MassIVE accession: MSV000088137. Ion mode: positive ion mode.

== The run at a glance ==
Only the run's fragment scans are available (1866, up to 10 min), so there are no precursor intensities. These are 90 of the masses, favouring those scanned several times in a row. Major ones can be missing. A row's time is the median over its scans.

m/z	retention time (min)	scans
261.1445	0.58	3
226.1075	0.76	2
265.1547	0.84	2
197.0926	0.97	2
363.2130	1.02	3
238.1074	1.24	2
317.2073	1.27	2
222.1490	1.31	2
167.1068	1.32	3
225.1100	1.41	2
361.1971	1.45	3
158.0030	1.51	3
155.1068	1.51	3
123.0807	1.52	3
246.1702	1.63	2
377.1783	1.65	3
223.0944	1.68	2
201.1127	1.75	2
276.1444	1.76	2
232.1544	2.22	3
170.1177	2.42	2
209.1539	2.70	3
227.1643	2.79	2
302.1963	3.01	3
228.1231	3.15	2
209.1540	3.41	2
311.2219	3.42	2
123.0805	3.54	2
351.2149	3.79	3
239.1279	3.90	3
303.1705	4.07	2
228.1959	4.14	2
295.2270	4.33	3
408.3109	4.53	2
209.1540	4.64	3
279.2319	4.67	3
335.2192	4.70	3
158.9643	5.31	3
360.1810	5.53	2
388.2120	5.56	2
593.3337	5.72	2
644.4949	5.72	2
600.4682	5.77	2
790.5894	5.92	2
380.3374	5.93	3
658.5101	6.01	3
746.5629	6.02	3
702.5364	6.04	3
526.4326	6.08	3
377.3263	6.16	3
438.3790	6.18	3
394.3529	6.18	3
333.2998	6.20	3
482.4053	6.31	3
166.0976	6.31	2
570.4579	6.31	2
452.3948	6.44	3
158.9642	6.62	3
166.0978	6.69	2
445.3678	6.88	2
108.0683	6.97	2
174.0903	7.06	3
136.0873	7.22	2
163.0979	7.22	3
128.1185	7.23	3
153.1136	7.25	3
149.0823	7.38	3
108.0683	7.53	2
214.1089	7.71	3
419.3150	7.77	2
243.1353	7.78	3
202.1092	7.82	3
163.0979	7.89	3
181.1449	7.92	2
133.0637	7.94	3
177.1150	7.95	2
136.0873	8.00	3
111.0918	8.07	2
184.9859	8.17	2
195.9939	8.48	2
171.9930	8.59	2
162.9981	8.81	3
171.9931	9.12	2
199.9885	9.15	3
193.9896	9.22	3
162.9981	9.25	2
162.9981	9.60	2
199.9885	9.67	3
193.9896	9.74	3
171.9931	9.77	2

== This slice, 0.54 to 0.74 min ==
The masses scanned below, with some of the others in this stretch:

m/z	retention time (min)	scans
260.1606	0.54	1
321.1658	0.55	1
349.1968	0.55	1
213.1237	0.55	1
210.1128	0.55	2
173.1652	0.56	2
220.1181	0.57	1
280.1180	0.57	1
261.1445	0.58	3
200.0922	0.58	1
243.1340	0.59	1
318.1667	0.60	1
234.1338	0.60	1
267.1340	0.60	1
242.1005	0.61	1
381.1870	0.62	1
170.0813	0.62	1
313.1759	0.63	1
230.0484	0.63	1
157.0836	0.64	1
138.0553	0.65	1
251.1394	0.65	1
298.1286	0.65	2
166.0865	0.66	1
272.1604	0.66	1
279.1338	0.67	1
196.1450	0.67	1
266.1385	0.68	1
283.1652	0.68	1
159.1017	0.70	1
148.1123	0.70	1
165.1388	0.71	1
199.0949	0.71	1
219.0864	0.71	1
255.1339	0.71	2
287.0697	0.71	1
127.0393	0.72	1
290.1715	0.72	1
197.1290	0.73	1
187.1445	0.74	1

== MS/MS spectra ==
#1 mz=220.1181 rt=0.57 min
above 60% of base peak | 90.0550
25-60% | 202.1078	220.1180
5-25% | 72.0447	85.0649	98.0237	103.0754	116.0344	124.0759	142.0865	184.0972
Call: pantothenic acid, C9H17NO5, [M+H]+, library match (level 2). SMILES CC(C)(CO)C(O)C(=O)NCCC(=O)O.
Assigned peaks:
- 72.0447: C3H6NO+
- 85.0649: C5H9O+
- 90.0550: C3H8NO2+
- 98.0237: C4H4NO2+
- 103.0754: C5H11O2+ (*C(O)C(C)(C)CO)
- 116.0344: C4H6NO3+ (*C(=O)NCCC(=O)O)
- 124.0759: C7H10NO+
- 142.0865: C7H12NO2+ (loss of C2H6O3)
- 184.0972: C9H14NO3+ (loss of 2 H2O)
- 202.1078: C9H16NO4+ (loss of H2O)
- 220.1180: C9H18NO5+ precursor

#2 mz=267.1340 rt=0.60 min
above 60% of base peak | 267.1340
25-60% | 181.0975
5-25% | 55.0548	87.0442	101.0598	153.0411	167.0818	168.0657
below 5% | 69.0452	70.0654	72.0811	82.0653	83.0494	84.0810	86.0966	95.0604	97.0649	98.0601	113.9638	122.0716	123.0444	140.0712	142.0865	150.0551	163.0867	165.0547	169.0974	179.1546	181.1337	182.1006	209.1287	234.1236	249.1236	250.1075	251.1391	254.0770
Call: C13H19N2O4+; most likely C13H18N2O4 as [M+H]+. No structure assigned.
Assigned peaks:
- 55.0548: C4H7+
- 69.0452: C3H5N2+
- 70.0654: C4H8N+
- 72.0811: C4H10N+
- 82.0653: C5H8N+
- 83.0494: C5H7O+
- 84.0810: C5H10N+
- 86.0966: C5H12N+
- 87.0442: C4H7O2+
- 95.0604: C5H7N2+
- 97.0649: C6H9O+
- 98.0601: C5H8NO+
- 101.0598: C5H9O2+
- 123.0444: C7H7O2+
- 140.0712: C7H10NO2+
- 142.0865: C7H12NO2+
- 150.0551: C8H8NO2+
- 163.0867: C9H11N2O+
- 165.0547: C9H9O3+
- 167.0818: C8H11N2O2+
- 168.0657: C8H10NO3+ (loss of C5H9NO)
- 169.0974: C8H13N2O2+ (loss of C5H6O2)
- 179.1546: C11H19N2+ (loss of C2O4)
- 181.0975: C9H13N2O2+ (loss of C4H6O2)
- 181.1337: C10H17N2O+ (loss of C3H2O3)
- 209.1287: C11H17N2O2+ (loss of C2H2O2)
- 249.1236: C13H17N2O3+ (loss of H2O)
- 250.1075: C13H16NO4+ (loss of NH3)
- 267.1340: C13H19N2O4+ precursor

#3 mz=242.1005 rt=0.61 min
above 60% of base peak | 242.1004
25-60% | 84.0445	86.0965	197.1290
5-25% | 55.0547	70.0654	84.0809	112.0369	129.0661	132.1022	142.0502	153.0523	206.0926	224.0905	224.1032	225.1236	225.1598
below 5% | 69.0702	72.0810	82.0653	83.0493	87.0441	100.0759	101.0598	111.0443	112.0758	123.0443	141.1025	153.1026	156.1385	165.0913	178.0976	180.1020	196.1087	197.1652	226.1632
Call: Appears at about the same time as scan 1, and the two masses fit one molecule, C9H17NO5, as [M+H]+ there and [M+Na]+ here. Tentatively pantothenic acid, CC(C)(CO)C(O)C(=O)NCCC(=O)O (C9H17NO5, [M+Na]+).
Chance of each structure for C9H17NO5 [M+Na]+:
- pantothenic acid, CC(C)(CO)C(O)C(=O)NCCC(=O)O 57%
- something else 43%
Assigned peaks:
- 55.0547: C4H7+
- 69.0702: C5H9+
- 70.0654: C4H8N+
- 72.0810: C4H10N+
- 82.0653: C5H8N+
- 83.0493: C5H7O+
- 84.0445: C4H6NO+
- 84.0809: C5H10N+
- 86.0965: C5H12N+
- 87.0441: C4H7O2+
- 100.0759: C5H10NO+
- 101.0598: C5H9O2+
- 111.0443: C6H7O2+
- 112.0369: C3H7NNaO2+
- 112.0758: C6H10NO+
- 123.0443: C7H7O2+
- 132.1022: C6H14NO2+
- 142.0502: C6H8NO3+
- 153.0523: C6H10NaO3+ (loss of C3H7NO2)
- 224.0905: C9H15NNaO4+ (loss of H2O)
- 242.1004: C9H17NNaO5+ precursor

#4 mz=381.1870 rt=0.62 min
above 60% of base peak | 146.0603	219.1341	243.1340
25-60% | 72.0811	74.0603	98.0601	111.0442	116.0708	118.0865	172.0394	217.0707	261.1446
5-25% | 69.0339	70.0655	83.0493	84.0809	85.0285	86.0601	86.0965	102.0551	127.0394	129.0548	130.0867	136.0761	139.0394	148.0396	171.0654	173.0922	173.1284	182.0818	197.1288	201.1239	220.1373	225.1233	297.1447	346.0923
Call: C15H29N2O9+; most likely C15H28N2O9 as [M+H]+. No structure assigned. This scan alone may not settle the call.
Assigned peaks:
- 69.0339: C4H5O+
- 70.0655: C4H8N+
- 72.0811: C4H10N+
- 74.0603: C3H8NO+
- 83.0493: C5H7O+
- 84.0809: C5H10N+
- 85.0285: C4H5O2+
- 86.0601: C4H8NO+
- 86.0965: C5H12N+
- 98.0601: C5H8NO+
- 102.0551: C4H8NO2+
- 111.0442: C6H7O2+
- 116.0708: C5H10NO2+
- 118.0865: C5H12NO2+
- 127.0394: C6H7O3+
- 129.0548: C6H9O3+
- 130.0867: C6H12NO2+
- 136.0761: C8H10NO+
- 139.0394: C7H7O3+
- 146.0603: C9H8NO+
- 148.0396: C8H6NO2+
- 171.0654: C8H11O4+
- 172.0394: C10H6NO2+
- 173.0922: C7H13N2O3+
- 173.1284: C8H17N2O2+
- 182.0818: C9H12NO3+
- 197.1288: C10H17N2O2+
- 201.1239: C9H17N2O3+
- 217.0707: C9H13O6+
- 219.1341: C9H19N2O4+
- 243.1340: C11H19N2O4+
- 261.1446: C11H21N2O5+
- 297.1447: C14H21N2O5+

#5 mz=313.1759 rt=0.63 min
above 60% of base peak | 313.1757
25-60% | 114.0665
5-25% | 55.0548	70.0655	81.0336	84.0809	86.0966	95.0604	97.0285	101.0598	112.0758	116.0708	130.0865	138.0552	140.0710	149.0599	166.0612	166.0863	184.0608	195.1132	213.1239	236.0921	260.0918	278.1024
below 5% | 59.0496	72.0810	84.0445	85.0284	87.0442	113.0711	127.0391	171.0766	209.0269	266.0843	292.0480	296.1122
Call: Tentative composition C15H25N2O5+. This scan alone may not settle the call.
Assigned peaks:
- 55.0548: C4H7+
- 59.0496: C3H7O+
- 70.0655: C4H8N+
- 72.0810: C4H10N+
- 81.0336: C5H5O+
- 84.0445: C4H6NO+
- 84.0809: C5H10N+
- 85.0284: C4H5O2+
- 86.0966: C5H12N+
- 87.0442: C4H7O2+
- 95.0604: C5H7N2+
- 97.0285: C5H5O2+
- 101.0598: C5H9O2+
- 112.0758: C6H10NO+
- 113.0711: C5H9N2O+
- 127.0391: C6H7O3+
- 130.0865: C6H12NO2+
- 138.0552: C7H8NO2+
- 140.0710: C7H10NO2+
- 149.0599: C9H9O2+
- 166.0863: C9H12NO2+
- 171.0766: C7H11N2O3+
- 184.0608: C8H10NO4+
- 195.1132: C10H15N2O2+
- 213.1239: C10H17N2O3+
- 236.0921: C12H14NO4+
- 313.1757: C15H25N2O5+ precursor

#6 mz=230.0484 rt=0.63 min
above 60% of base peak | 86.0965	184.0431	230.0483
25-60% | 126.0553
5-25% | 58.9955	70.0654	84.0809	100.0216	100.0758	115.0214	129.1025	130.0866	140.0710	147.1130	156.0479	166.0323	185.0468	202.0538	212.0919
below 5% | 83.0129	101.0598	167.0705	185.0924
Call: The ion is C9H12NO4S+.
Assigned peaks:
- 58.9955: C2H3S+
- 70.0654: C4H8N+
- 83.0129: C4H3O2+
- 84.0809: C5H10N+
- 100.0216: C4H6NS+
- 100.0758: C5H10NO+
- 101.0598: C5H9O2+
- 115.0214: C5H7OS+
- 126.0553: C6H8NO2+
- 130.0866: C6H12NO2+ (loss of C3O2S)
- 140.0710: C7H10NO2+ (loss of C2H2O2S)
- 156.0479: C7H10NOS+ (loss of C2H2O3)
- 166.0323: C8H8NOS+ (loss of CH2O2 + H2O)
- 167.0705: C9H11O3+ (loss of HNOS)
- 184.0431: C8H10NO2S+ (loss of CH2O2)
- 202.0538: C8H12NO3S+ (loss of CO)
- 230.0483: C9H12NO4S+ precursor

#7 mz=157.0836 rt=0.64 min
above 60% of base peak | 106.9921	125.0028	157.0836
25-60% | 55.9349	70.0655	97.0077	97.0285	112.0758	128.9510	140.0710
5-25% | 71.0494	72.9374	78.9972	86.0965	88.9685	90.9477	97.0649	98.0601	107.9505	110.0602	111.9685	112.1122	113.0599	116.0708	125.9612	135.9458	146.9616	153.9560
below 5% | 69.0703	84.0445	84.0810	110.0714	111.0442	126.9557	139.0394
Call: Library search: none. No confident formula. Fragments with one fitting formula: 116.0708 C5H10NO2+, 113.0599 C6H9O2+, 112.0758 C6H10NO+, 110.0602 C6H8NO+, 98.0601 C5H8NO+, 97.0285 C5H5O2+.

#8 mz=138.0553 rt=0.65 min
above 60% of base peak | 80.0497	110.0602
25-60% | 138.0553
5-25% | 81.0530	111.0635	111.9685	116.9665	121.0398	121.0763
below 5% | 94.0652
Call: The ion is C7H8NO2+.
Assigned peaks:
- 80.0497: C5H6N+ (loss of C2H2O2)
- 94.0652: C6H8N+ (loss of CO2)
- 110.0602: C6H8NO+ (loss of CO)
- 138.0553: C7H8NO2+ precursor

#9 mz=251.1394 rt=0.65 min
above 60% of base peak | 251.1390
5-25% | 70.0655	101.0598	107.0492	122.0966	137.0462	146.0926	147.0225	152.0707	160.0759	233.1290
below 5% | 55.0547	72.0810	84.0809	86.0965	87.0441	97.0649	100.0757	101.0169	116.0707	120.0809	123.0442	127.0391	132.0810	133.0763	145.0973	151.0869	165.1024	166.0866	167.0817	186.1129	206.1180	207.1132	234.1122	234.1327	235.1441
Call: Tentative composition C13H19N2O3+. This scan alone may not settle the call.
Assigned peaks:
- 55.0547: C4H7+
- 70.0655: C4H8N+
- 72.0810: C4H10N+
- 84.0809: C5H10N+
- 86.0965: C5H12N+
- 87.0441: C4H7O2+
- 97.0649: C6H9O+
- 100.0757: C5H10NO+
- 101.0598: C5H9O2+
- 107.0492: C7H7O+
- 116.0707: C5H10NO2+
- 120.0809: C8H10N+
- 122.0966: C8H12N+
- 123.0442: C7H7O2+
- 127.0391: C6H7O3+
- 132.0810: C9H10N+
- 133.0763: C8H9N2+
- 145.0973: C6H13N2O2+
- 151.0869: C8H11N2O+
- 152.0707: C8H10NO2+ (loss of C5H9NO)
- 160.0759: C10H10NO+ (loss of C3H9NO2)
- 165.1024: C9H13N2O+ (loss of C4H6O2)
- 166.0866: C9H12NO2+ (loss of C4H7NO)
- 167.0817: C8H11N2O2+ (loss of C5H8O)
- 186.1129: C9H16NO3+ (loss of C4H3N)
- 206.1180: C12H16NO2+ (loss of CH3NO)
- 207.1132: C11H15N2O2+ (loss of C2H4O)
- 233.1290: C13H17N2O2+ (loss of H2O)
- 234.1122: C13H16NO3+ (loss of NH3)
- 251.1390: C13H19N2O3+ precursor

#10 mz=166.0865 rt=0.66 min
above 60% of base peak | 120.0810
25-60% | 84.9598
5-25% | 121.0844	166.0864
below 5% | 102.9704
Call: [M+H]+ of C9H11NO2, probably Phenylalanine, NC(Cc1ccccc1)C(=O)O.
Chance of each structure for C9H11NO2 [M+H]+:
- Phenylalanine, NC(Cc1ccccc1)C(=O)O 83%
- something else 17%
Assigned peaks:
- 120.0810: C8H10N+ phenylalanine immonium
- 166.0864: C9H12NO2+ precursor

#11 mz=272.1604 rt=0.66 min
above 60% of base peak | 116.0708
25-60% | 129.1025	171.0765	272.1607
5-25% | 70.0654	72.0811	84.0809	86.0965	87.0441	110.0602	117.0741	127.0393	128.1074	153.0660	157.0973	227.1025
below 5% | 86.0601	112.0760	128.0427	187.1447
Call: The ion is C12H22N3O4+.
Assigned peaks:
- 70.0654: C4H8N+
- 72.0811: C4H10N+
- 84.0809: C5H10N+
- 86.0601: C4H8NO+
- 86.0965: C5H12N+
- 87.0441: C4H7O2+
- 110.0602: C6H8NO+
- 112.0760: C6H10NO+
- 116.0708: C5H10NO2+
- 127.0393: C6H7O3+
- 128.1074: C7H14NO+
- 129.1025: C6H13N2O+
- 153.0660: C7H9N2O2+
- 157.0973: C7H13N2O2+
- 171.0765: C7H11N2O3+
- 187.1447: C9H19N2O2+ (loss of C3H3NO2)
- 227.1025: C10H15N2O4+ (loss of C2H7N)
- 272.1607: C12H22N3O4+ precursor

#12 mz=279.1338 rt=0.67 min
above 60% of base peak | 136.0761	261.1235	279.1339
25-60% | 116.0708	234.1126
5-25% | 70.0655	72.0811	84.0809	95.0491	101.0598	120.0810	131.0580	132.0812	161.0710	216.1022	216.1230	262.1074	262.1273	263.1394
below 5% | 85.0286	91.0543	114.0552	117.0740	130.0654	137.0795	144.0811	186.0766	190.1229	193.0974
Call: C14H19N2O4+; most likely C14H18N2O4 as [M+H]+. No structure assigned.
Assigned peaks:
- 70.0655: C4H8N+
- 72.0811: C4H10N+
- 84.0809: C5H10N+
- 85.0286: C4H5O2+
- 91.0543: C7H7+
- 95.0491: C6H7O+
- 101.0598: C5H9O2+
- 114.0552: C5H8NO2+
- 116.0708: C5H10NO2+
- 120.0810: C8H10N+
- 130.0654: C9H8N+
- 132.0812: C9H10N+
- 136.0761: C8H10NO+
- 144.0811: C10H10N+
- 161.0710: C9H9N2O+
- 186.0766: C8H12NO4+ (loss of C6H7N)
- 190.1229: C12H16NO+ (loss of C2H3NO3)
- 193.0974: C10H13N2O2+ (loss of C4H6O2)
- 216.1022: C13H14NO2+ (loss of CH5NO2)
- 234.1126: C13H16NO3+ (loss of CH3NO)
- 261.1235: C14H17N2O3+ (loss of H2O)
- 262.1074: C14H16NO4+ (loss of NH3)
- 279.1339: C14H19N2O4+ precursor

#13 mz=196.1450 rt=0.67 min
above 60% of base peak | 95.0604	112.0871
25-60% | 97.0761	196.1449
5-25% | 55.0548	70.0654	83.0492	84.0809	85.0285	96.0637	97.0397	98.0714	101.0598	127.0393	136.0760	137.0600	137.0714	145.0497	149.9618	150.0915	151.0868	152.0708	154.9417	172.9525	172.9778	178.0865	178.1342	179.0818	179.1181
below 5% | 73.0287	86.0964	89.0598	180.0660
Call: C10H18N3O+; most likely C10H17N3O as [M+H]+. No structure assigned. Likely class: Fatty Acyls.
Assigned peaks:
- 55.0548: C4H7+
- 70.0654: C4H8N+
- 83.0492: C5H7O+
- 84.0809: C5H10N+
- 86.0964: C5H12N+
- 95.0604: C5H7N2+
- 97.0397: C4H5N2O+ (loss of C6H13N)
- 97.0761: C5H9N2+ (loss of C5H9NO)
- 98.0714: C4H8N3+ (loss of C6H10O)
- 112.0871: C5H10N3+ (loss of C5H8O)
- 136.0760: C8H10NO+ (loss of C2H8N2)
- 137.0714: C7H9N2O+ (loss of C3H9N)
- 150.0915: C9H12NO+ (loss of CH6N2)
- 151.0868: C8H11N2O+ (loss of C2H7N)
- 178.1342: C10H16N3+ (loss of H2O)
- 179.1181: C10H15N2O+ (loss of NH3)
- 196.1449: C10H18N3O+ precursor

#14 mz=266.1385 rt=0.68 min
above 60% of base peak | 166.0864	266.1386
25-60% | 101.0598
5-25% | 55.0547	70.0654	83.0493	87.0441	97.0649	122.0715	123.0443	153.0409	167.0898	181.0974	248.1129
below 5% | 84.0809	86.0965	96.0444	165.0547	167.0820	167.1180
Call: Tentative composition C14H20NO4+.
Assigned peaks:
- 55.0547: C4H7+
- 70.0654: C4H8N+
- 83.0493: C5H7O+
- 84.0809: C5H10N+
- 86.0965: C5H12N+
- 87.0441: C4H7O2+
- 96.0444: C5H6NO+
- 97.0649: C6H9O+
- 101.0598: C5H9O2+
- 123.0443: C7H7O2+
- 165.0547: C9H9O3+
- 166.0864: C9H12NO2+
- 266.1386: C14H20NO4+ precursor

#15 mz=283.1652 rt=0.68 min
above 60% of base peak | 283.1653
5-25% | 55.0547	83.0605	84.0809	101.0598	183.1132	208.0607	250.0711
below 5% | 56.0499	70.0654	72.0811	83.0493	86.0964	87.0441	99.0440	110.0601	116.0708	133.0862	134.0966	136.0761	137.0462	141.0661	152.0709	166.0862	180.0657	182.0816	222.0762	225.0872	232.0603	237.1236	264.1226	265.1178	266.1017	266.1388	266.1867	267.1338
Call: Tentative composition C14H23N2O4+. This scan alone may not settle the call.
Assigned peaks:
- 55.0547: C4H7+
- 56.0499: C3H6N+
- 70.0654: C4H8N+
- 72.0811: C4H10N+
- 83.0493: C5H7O+
- 83.0605: C4H7N2+
- 84.0809: C5H10N+
- 86.0964: C5H12N+
- 87.0441: C4H7O2+
- 99.0440: C5H7O2+
- 101.0598: C5H9O2+
- 110.0601: C6H8NO+
- 116.0708: C5H10NO2+
- 134.0966: C9H12N+
- 136.0761: C8H10NO+
- 141.0661: C6H9N2O2+
- 152.0709: C8H10NO2+
- 166.0862: C9H12NO2+
- 180.0657: C9H10NO3+
- 182.0816: C9H12NO3+
- 183.1132: C9H15N2O2+
- 225.0872: C10H13N2O4+ (loss of C4H10)
- 237.1236: C12H17N2O3+ (loss of C2H6O)
- 266.1388: C14H20NO4+ (loss of NH3)
- 267.1338: C13H19N2O4+ (loss of CH4)
- 283.1653: C14H23N2O4+ precursor

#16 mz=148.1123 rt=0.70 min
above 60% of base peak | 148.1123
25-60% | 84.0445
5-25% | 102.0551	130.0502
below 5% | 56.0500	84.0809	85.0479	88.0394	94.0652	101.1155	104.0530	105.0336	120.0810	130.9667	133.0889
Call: The ion is C10H14N+. May be an in-source fragment.

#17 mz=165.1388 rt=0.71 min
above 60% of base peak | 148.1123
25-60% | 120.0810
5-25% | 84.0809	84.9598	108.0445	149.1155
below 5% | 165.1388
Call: The ion is C10H17N2+.
Chance of each structure for C10H16N2 [M+H]+:
- 2-(1-methylpyrrol-2-yl)piperidine, Cn1cccc1C1CCCCN1 14%
- something else 86%
Assigned peaks:
- 84.0809: C5H10N+ (loss of C5H7N)
- 120.0810: C8H10N+ (loss of C2H7N)
- 148.1123: C10H14N+ (loss of NH3)
- 165.1388: C10H17N2+ precursor

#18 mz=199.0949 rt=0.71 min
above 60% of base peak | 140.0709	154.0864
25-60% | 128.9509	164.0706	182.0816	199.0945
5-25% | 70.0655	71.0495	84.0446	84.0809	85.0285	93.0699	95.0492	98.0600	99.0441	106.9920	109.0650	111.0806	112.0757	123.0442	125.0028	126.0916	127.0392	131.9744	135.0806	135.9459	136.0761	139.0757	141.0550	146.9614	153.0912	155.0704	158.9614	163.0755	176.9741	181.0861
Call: Tentative composition C8H16NaO4+. This ion alone may not settle the call. Much of the strong signal is not assigned to this ion.

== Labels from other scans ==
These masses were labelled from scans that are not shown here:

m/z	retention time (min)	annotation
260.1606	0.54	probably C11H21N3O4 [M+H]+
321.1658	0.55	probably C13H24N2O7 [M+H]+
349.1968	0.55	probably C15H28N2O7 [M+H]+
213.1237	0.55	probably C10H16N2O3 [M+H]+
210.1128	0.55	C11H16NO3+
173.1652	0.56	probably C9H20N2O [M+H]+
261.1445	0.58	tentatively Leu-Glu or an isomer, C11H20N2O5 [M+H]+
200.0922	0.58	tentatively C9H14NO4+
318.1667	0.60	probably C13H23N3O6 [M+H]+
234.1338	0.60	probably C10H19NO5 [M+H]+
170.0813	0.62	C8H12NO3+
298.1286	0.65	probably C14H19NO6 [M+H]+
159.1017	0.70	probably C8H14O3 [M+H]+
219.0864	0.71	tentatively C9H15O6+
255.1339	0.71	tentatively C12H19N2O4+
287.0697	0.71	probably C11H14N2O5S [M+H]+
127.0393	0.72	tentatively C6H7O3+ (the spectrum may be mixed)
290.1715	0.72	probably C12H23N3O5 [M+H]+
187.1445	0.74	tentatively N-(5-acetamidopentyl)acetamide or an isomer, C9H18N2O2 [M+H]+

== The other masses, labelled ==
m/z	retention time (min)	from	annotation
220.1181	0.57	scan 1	putatively pantothenic acid, C9H17NO5 [M+H]+
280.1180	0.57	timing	probably [M+H-H2O]+ of the molecule that gives 298.1286 (C14H19NO6)
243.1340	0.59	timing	probably [M+H-NH3]+ of the molecule that gives 260.1606 (C11H21N3O4)
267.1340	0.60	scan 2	probably C13H18N2O4 [M+H]+
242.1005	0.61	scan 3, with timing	probably [M+Na]+ of the molecule that gives 220.1181 (putatively pantothenic acid)
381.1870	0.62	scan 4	probably C15H28N2O9 [M+H]+
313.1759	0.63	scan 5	tentatively C15H25N2O5+
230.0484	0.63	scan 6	C9H12NO4S+
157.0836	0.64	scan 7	unlabelled
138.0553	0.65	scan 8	C7H8NO2+
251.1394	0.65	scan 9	tentatively C13H19N2O3+
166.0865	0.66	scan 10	likely Phenylalanine, C9H11NO2 [M+H]+
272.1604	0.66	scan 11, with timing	probably [M+H-H2O]+ of the molecule that gives 290.1715 (C12H23N3O5)
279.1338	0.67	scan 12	probably C14H18N2O4 [M+H]+
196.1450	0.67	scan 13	probably C10H17N3O [M+H]+
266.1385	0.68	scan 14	tentatively C14H20NO4+
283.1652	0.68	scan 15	tentatively C14H23N2O4+
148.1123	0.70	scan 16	probably C10H14N+
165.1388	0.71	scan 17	C10H17N2+
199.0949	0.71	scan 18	tentatively C8H16NaO4+ (the spectrum may be mixed)
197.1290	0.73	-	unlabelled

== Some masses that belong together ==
- At 0.54 min, 2 masses probably come from one molecule, C11H21N3O4: 260.1606 [M+H]+ and 243.1340 [M+H-NH3]+.
- At 0.57 min, 2 masses probably come from one molecule, putatively pantothenic acid (C9H17NO5): 220.1181 [M+H]+ and 242.1005 [M+Na]+.
- At 0.65 min, 2 masses probably come from one molecule, C14H19NO6: 298.1286 [M+H]+ and 280.1180 [M+H-H2O]+.
- At 0.72 min, 2 masses probably come from one molecule, C12H23N3O5: 290.1715 [M+H]+ and 272.1604 [M+H-H2O]+.